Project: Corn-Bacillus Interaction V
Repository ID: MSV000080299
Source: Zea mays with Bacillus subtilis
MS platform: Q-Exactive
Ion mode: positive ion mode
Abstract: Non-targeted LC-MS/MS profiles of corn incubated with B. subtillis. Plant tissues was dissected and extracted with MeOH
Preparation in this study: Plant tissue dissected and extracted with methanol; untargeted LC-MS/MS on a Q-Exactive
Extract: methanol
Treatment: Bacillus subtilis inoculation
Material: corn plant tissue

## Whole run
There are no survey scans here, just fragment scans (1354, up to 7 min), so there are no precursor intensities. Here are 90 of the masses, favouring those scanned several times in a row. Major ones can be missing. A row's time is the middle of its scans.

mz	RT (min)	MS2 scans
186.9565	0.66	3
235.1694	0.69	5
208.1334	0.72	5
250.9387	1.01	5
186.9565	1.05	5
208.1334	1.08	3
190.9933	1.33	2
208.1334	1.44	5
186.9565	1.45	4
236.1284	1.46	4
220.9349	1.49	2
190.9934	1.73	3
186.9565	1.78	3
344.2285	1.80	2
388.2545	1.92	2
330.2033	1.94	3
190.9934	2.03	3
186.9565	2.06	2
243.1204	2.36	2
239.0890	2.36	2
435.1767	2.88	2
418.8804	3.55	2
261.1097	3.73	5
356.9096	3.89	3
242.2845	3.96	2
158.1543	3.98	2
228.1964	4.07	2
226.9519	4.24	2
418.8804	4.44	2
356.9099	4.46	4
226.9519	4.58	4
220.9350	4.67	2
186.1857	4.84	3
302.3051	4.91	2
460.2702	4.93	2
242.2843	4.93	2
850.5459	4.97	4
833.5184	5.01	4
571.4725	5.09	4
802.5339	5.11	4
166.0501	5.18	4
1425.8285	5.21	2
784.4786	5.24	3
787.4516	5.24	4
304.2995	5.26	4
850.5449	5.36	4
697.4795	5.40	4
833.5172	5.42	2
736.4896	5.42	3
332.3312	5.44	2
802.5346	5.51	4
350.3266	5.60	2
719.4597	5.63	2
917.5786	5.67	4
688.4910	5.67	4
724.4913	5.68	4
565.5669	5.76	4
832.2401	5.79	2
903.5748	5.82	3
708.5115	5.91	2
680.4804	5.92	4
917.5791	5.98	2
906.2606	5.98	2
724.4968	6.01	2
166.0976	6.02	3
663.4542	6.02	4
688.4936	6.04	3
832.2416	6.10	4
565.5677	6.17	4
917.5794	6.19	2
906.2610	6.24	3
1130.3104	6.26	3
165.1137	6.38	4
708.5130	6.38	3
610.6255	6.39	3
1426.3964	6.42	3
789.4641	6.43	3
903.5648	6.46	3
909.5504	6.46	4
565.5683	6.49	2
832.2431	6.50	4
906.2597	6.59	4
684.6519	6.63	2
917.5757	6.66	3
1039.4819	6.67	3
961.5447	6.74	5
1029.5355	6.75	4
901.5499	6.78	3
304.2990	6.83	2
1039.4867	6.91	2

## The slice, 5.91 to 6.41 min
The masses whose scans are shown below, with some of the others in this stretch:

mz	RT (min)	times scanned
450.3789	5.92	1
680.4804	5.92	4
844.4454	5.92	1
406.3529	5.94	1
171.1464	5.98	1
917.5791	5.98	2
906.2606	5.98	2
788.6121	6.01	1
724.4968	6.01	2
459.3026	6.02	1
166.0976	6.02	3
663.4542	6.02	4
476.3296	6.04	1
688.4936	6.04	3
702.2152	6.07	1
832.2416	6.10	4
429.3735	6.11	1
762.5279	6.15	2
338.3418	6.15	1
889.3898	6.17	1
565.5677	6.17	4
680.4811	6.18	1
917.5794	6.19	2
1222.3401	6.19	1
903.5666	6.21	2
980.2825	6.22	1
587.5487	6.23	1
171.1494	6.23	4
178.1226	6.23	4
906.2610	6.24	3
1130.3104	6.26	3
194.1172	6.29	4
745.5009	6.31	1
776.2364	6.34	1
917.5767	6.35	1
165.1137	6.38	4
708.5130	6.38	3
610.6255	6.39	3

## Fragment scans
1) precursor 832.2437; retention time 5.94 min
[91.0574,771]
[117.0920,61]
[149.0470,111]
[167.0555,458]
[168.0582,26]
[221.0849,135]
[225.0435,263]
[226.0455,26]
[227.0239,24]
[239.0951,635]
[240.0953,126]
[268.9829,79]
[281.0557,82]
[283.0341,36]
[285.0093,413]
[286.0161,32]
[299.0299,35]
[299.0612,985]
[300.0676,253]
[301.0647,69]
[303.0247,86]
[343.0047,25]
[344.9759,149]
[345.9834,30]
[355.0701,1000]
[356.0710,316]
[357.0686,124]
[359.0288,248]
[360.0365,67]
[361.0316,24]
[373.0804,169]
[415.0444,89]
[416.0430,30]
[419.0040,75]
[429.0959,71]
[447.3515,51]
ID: Likely siloxane background ion.

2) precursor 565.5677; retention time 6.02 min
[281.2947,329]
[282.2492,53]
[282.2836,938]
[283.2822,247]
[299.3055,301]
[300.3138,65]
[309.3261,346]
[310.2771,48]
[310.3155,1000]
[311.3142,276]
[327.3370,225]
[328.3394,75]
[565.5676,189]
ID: Ion formula C36H73N2O2+; adduct and structure open. A better scan would help confirm this. Much of the strong signal is not assigned to this ion.

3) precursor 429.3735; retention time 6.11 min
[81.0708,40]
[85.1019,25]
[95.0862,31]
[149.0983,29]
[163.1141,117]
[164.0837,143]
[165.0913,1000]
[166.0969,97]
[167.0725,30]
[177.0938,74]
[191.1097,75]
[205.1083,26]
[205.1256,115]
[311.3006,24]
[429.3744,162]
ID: Best ion formula, uncertain: C29H49O2+. The call may need more than this one scan.
Peak formulas, by exact mass:
429.3744 C29H49O2+ precursor
165.0913 C10H13O2+
164.0837 C10H12O2+•
81.0708 C6H9+

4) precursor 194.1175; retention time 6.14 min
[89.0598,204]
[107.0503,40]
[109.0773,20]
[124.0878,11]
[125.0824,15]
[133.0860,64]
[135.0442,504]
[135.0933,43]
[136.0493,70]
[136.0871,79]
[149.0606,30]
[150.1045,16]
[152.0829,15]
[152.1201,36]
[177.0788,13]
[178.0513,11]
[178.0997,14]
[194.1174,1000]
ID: Ion formula C11H16NO2+; adduct and structure open.
Peak formulas, by exact mass:
194.1174 C11H16NO2+ precursor
149.0606 C9H9O2+
135.0442 C8H7O2+
Structure candidates for C11H16NO2 [M]+, most likely first:
(4-carboxyphenyl)methyl-trimethylazanium, C[N+](C)(C)Cc1ccc(C(=O)O)cc1, p=41%
other, p=59%

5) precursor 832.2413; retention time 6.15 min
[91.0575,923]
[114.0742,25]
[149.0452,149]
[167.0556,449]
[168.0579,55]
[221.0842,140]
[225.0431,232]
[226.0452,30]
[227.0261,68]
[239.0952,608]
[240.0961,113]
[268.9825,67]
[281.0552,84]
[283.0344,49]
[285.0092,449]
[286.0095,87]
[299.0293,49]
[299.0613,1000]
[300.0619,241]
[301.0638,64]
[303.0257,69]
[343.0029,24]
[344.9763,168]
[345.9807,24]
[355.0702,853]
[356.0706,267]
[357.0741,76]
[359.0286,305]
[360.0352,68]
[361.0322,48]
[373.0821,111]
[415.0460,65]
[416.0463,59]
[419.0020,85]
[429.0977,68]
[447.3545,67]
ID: Likely siloxane background ion.

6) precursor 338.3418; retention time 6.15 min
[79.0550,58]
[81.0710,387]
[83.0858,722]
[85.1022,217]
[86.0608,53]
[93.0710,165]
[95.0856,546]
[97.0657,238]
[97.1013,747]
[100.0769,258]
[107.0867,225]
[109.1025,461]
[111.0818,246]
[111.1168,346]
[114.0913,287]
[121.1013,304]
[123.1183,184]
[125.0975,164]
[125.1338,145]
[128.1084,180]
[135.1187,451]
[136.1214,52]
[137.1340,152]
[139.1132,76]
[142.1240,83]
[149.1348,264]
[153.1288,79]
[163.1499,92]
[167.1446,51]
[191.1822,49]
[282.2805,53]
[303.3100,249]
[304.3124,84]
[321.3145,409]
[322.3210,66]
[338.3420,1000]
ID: A weak lead: FA 22:1 amide, C22H43NO, [M+H]+.
Peak formulas, by exact mass:
338.3420 C22H44NO+ precursor
321.3145 C22H41O+
282.2805 C18H36NO+
121.1013 C9H13+
114.0913 C6H12NO+
111.1168 C8H15+
97.1013 C7H13+
97.0657 C6H9O+
95.0856 C7H11+
86.0608 C4H8NO+
85.1022 C6H13+
83.0858 C6H11+
79.0550 C6H7+

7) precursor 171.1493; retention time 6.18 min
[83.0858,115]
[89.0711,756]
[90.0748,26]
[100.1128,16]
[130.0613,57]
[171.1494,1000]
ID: Ion C9H19N2O+, likely [M+H]+ of C9H18N2O; structure open.
Peak formulas, by exact mass:
171.1494 C9H19N2O+ precursor
89.0711 C3H9N2O+
83.0858 C6H11+
Structure candidates for C9H18N2O [M+H]+, most likely first:
2-amino-N-cyclohexylpropanamide, CC(N)C(=O)NC1CCCCC1, p=8%
2-(methylamino)-N-(1-methylcyclopentyl)acetamide, CNCC(=O)NC1(C)CCCC1, p=4%
1-Cyclohexyl-3-ethylurea, CCNC(=O)NC1CCCCC1, p=4%
other, p=84%

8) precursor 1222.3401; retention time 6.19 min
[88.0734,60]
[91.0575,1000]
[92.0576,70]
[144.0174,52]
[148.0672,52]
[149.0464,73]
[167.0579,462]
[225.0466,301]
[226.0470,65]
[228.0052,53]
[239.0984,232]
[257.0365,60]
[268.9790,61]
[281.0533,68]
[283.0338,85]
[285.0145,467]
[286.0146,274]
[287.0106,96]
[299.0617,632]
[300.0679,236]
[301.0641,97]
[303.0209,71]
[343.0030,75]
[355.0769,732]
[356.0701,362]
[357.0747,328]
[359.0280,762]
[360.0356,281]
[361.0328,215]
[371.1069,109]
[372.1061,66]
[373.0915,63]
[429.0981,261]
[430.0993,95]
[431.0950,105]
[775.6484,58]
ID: Likely siloxane background ion.

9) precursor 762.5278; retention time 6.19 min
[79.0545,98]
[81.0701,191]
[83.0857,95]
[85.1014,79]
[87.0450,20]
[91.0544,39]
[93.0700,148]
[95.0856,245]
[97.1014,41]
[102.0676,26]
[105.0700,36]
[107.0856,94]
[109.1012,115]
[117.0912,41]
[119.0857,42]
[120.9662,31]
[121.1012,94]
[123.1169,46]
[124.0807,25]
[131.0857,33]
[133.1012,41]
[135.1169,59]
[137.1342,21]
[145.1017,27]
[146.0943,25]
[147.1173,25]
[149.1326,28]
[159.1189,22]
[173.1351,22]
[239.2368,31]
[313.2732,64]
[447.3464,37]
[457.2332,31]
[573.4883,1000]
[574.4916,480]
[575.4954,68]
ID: Fragments are those of a phosphatidylglycerol (or its isomer BMP). Mass fits PG 34:3, C40H73O10P, as [M+NH4]+. Only the total of carbons and double bonds is known.
Peak formulas, by exact mass:
573.4883 C37H65O4+
313.2732 C19H37O3+
135.1169 C10H15+
133.1012 C10H13+
123.1169 C9H15+
121.1012 C9H13+
119.0857 C9H11+
117.0912 C6H13O2+
109.1012 C8H13+
107.0856 C8H11+
97.1014 C7H13+
95.0856 C7H11+
93.0700 C7H9+
85.1014 C6H13+
83.0857 C6H11+
81.0701 C6H9+
79.0545 C6H7+

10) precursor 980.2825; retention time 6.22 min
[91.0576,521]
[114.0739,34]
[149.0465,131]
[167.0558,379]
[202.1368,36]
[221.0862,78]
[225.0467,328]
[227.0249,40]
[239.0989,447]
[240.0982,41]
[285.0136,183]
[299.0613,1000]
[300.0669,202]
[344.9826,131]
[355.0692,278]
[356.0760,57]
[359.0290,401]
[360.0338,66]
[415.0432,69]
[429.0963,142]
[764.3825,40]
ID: Likely siloxane background ion.

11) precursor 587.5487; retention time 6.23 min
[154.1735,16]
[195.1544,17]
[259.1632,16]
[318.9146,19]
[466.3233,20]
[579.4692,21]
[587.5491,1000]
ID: Ion formula C36H72N2NaO2+; adduct and structure open. This ion alone may not settle the call.

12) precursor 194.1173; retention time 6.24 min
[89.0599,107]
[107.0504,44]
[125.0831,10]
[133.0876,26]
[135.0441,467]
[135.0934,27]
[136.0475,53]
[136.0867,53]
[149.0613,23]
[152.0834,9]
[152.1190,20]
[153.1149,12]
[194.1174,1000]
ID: Ion formula C11H16NO2+; adduct and structure open.
Peak formulas, by exact mass:
194.1174 C11H16NO2+ precursor
135.0441 C8H7O2+
Structure candidates for C11H16NO2 [M]+, most likely first:
(4-carboxyphenyl)methyl-trimethylazanium, C[N+](C)(C)Cc1ccc(C(=O)O)cc1, p=41%
other, p=59%

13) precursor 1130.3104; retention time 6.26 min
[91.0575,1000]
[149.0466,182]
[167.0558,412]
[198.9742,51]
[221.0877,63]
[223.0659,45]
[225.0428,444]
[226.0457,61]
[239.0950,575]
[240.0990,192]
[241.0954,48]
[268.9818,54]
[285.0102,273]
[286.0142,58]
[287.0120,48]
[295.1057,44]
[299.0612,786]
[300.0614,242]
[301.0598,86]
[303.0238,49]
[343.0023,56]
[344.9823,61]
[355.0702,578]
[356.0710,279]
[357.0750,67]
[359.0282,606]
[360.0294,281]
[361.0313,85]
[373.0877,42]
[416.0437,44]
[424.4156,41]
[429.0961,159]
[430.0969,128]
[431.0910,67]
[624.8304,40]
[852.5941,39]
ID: Likely siloxane background ion.

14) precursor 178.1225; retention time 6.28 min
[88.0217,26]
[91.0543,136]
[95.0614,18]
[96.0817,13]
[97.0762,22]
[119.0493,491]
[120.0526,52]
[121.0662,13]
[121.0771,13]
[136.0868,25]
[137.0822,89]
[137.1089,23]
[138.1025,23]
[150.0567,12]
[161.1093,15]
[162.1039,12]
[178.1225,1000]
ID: Ion formula C11H16NO+; adduct and structure open.
Peak formulas, by exact mass:
178.1225 C11H16NO+ precursor
119.0493 C8H7O+
91.0543 C7H7+

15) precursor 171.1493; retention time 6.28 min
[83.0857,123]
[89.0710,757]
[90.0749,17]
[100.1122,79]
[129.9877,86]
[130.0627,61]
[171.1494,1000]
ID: Ion C9H19N2O+, likely [M+H]+ of C9H18N2O; structure open.
Peak formulas, by exact mass:
171.1494 C9H19N2O+ precursor
100.1122 C6H14N+
89.0710 C3H9N2O+
83.0857 C6H11+
Structure candidates for C9H18N2O [M+H]+, most likely first:
2-amino-N-cyclohexylpropanamide, CC(N)C(=O)NC1CCCCC1, p=8%
2-(methylamino)-N-(1-methylcyclopentyl)acetamide, CNCC(=O)NC1(C)CCCC1, p=4%
1-Cyclohexyl-3-ethylurea, CCNC(=O)NC1CCCCC1, p=4%
other, p=84%

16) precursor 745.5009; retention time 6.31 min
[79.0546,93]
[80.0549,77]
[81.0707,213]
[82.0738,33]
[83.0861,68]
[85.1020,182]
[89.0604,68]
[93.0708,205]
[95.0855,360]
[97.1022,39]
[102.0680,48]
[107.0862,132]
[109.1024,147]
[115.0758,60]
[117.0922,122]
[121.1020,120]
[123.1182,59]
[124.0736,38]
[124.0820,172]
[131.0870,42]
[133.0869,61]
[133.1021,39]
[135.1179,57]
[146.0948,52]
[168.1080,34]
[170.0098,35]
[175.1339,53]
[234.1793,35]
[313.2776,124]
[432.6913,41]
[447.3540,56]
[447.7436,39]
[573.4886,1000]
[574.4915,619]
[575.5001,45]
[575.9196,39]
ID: Ion C40H74O10P+, likely [M+H]+ of C40H73O10P; structure open. Class: Glycerophospholipids.
Peak formulas, by exact mass:
573.4886 C37H65O4+
175.1339 C9H19O3+
121.1020 C9H13+
115.0758 C6H11O2+
107.0862 C8H11+
95.0855 C7H11+
93.0708 C7H9+
85.1020 C6H13+
83.0861 C6H11+
81.0707 C6H9+
79.0546 C6H7+

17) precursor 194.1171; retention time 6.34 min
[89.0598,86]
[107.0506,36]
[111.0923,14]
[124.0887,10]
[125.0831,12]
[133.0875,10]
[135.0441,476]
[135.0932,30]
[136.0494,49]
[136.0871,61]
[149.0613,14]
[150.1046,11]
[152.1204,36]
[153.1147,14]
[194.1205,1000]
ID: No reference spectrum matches. Tentative formulas, best first: C11H16NO2+, score 0.28. Neutral losses: C3H9N to 135.0441. Low-mass fragments fit 89.0598 C4H9O2+. Often a marker: 89.0598 (polyethylene glycol unit); isomers are possible.

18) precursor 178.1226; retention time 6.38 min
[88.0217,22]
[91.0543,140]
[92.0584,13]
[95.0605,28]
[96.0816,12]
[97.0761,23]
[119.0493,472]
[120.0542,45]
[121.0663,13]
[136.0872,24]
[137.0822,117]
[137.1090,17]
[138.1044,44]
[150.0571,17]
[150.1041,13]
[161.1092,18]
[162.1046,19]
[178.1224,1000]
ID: Ion formula C11H16NO+; adduct and structure open.
Peak formulas, by exact mass:
178.1224 C11H16NO+ precursor
119.0493 C8H7O+
91.0543 C7H7+

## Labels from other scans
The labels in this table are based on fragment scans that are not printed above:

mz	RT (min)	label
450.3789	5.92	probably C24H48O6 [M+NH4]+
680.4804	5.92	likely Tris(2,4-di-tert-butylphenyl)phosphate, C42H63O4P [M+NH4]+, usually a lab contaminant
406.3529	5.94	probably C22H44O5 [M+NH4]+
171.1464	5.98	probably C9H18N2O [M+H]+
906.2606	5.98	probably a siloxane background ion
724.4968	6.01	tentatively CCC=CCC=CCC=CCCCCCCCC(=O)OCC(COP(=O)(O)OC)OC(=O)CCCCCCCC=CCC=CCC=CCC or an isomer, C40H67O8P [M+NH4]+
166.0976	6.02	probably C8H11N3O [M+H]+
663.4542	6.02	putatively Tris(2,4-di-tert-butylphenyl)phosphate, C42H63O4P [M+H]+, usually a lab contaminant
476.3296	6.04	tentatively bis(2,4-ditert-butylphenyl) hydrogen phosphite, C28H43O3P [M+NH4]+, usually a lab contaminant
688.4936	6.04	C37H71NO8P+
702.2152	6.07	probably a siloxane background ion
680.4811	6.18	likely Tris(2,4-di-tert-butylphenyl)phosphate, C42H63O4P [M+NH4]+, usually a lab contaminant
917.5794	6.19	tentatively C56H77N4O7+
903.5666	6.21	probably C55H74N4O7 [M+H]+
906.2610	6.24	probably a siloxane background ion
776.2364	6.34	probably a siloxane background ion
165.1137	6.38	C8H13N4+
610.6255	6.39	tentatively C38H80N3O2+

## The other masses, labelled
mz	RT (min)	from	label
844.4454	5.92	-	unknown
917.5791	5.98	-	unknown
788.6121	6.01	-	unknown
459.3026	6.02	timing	probably [M+H]+ of the molecule that gives 476.3296 (C28H43O3P), usually a lab contaminant
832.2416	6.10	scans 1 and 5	probably a siloxane background ion
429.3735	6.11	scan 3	tentatively C29H49O2+
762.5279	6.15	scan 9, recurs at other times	PG 34:3 or its isomer BMP, C40H73O10P [M+NH4]+ (perhaps background, or a peak's tail)
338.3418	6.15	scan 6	tentatively FA 22:1 amide, C22H43NO [M+H]+, usually a lab contaminant
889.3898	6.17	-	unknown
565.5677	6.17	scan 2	probably C36H73N2O2+ (the spectrum may be mixed)
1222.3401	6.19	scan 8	probably a siloxane background ion
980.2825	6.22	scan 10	probably a siloxane background ion
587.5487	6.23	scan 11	probably C36H72N2NaO2+
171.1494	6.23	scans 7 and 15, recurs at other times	probably C9H18N2O [M+H]+ (perhaps background, or a peak's tail)
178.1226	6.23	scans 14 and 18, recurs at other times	C11H16NO+ (perhaps background, or a peak's tail)
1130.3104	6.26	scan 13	probably a siloxane background ion
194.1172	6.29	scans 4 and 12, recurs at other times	C11H16NO2+ (perhaps background, or a peak's tail)
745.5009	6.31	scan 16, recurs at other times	probably C40H73O10P [M+H]+ (perhaps background, or a peak's tail)
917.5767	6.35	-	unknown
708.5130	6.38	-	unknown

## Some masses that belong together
- At 6.04 min, 2 masses probably come from one molecule, tentatively bis(2,4-ditert-butylphenyl) hydrogen phosphite (C28H43O3P), usually a lab contaminant: 476.3296 [M+NH4]+ and 459.3026 [M+H]+.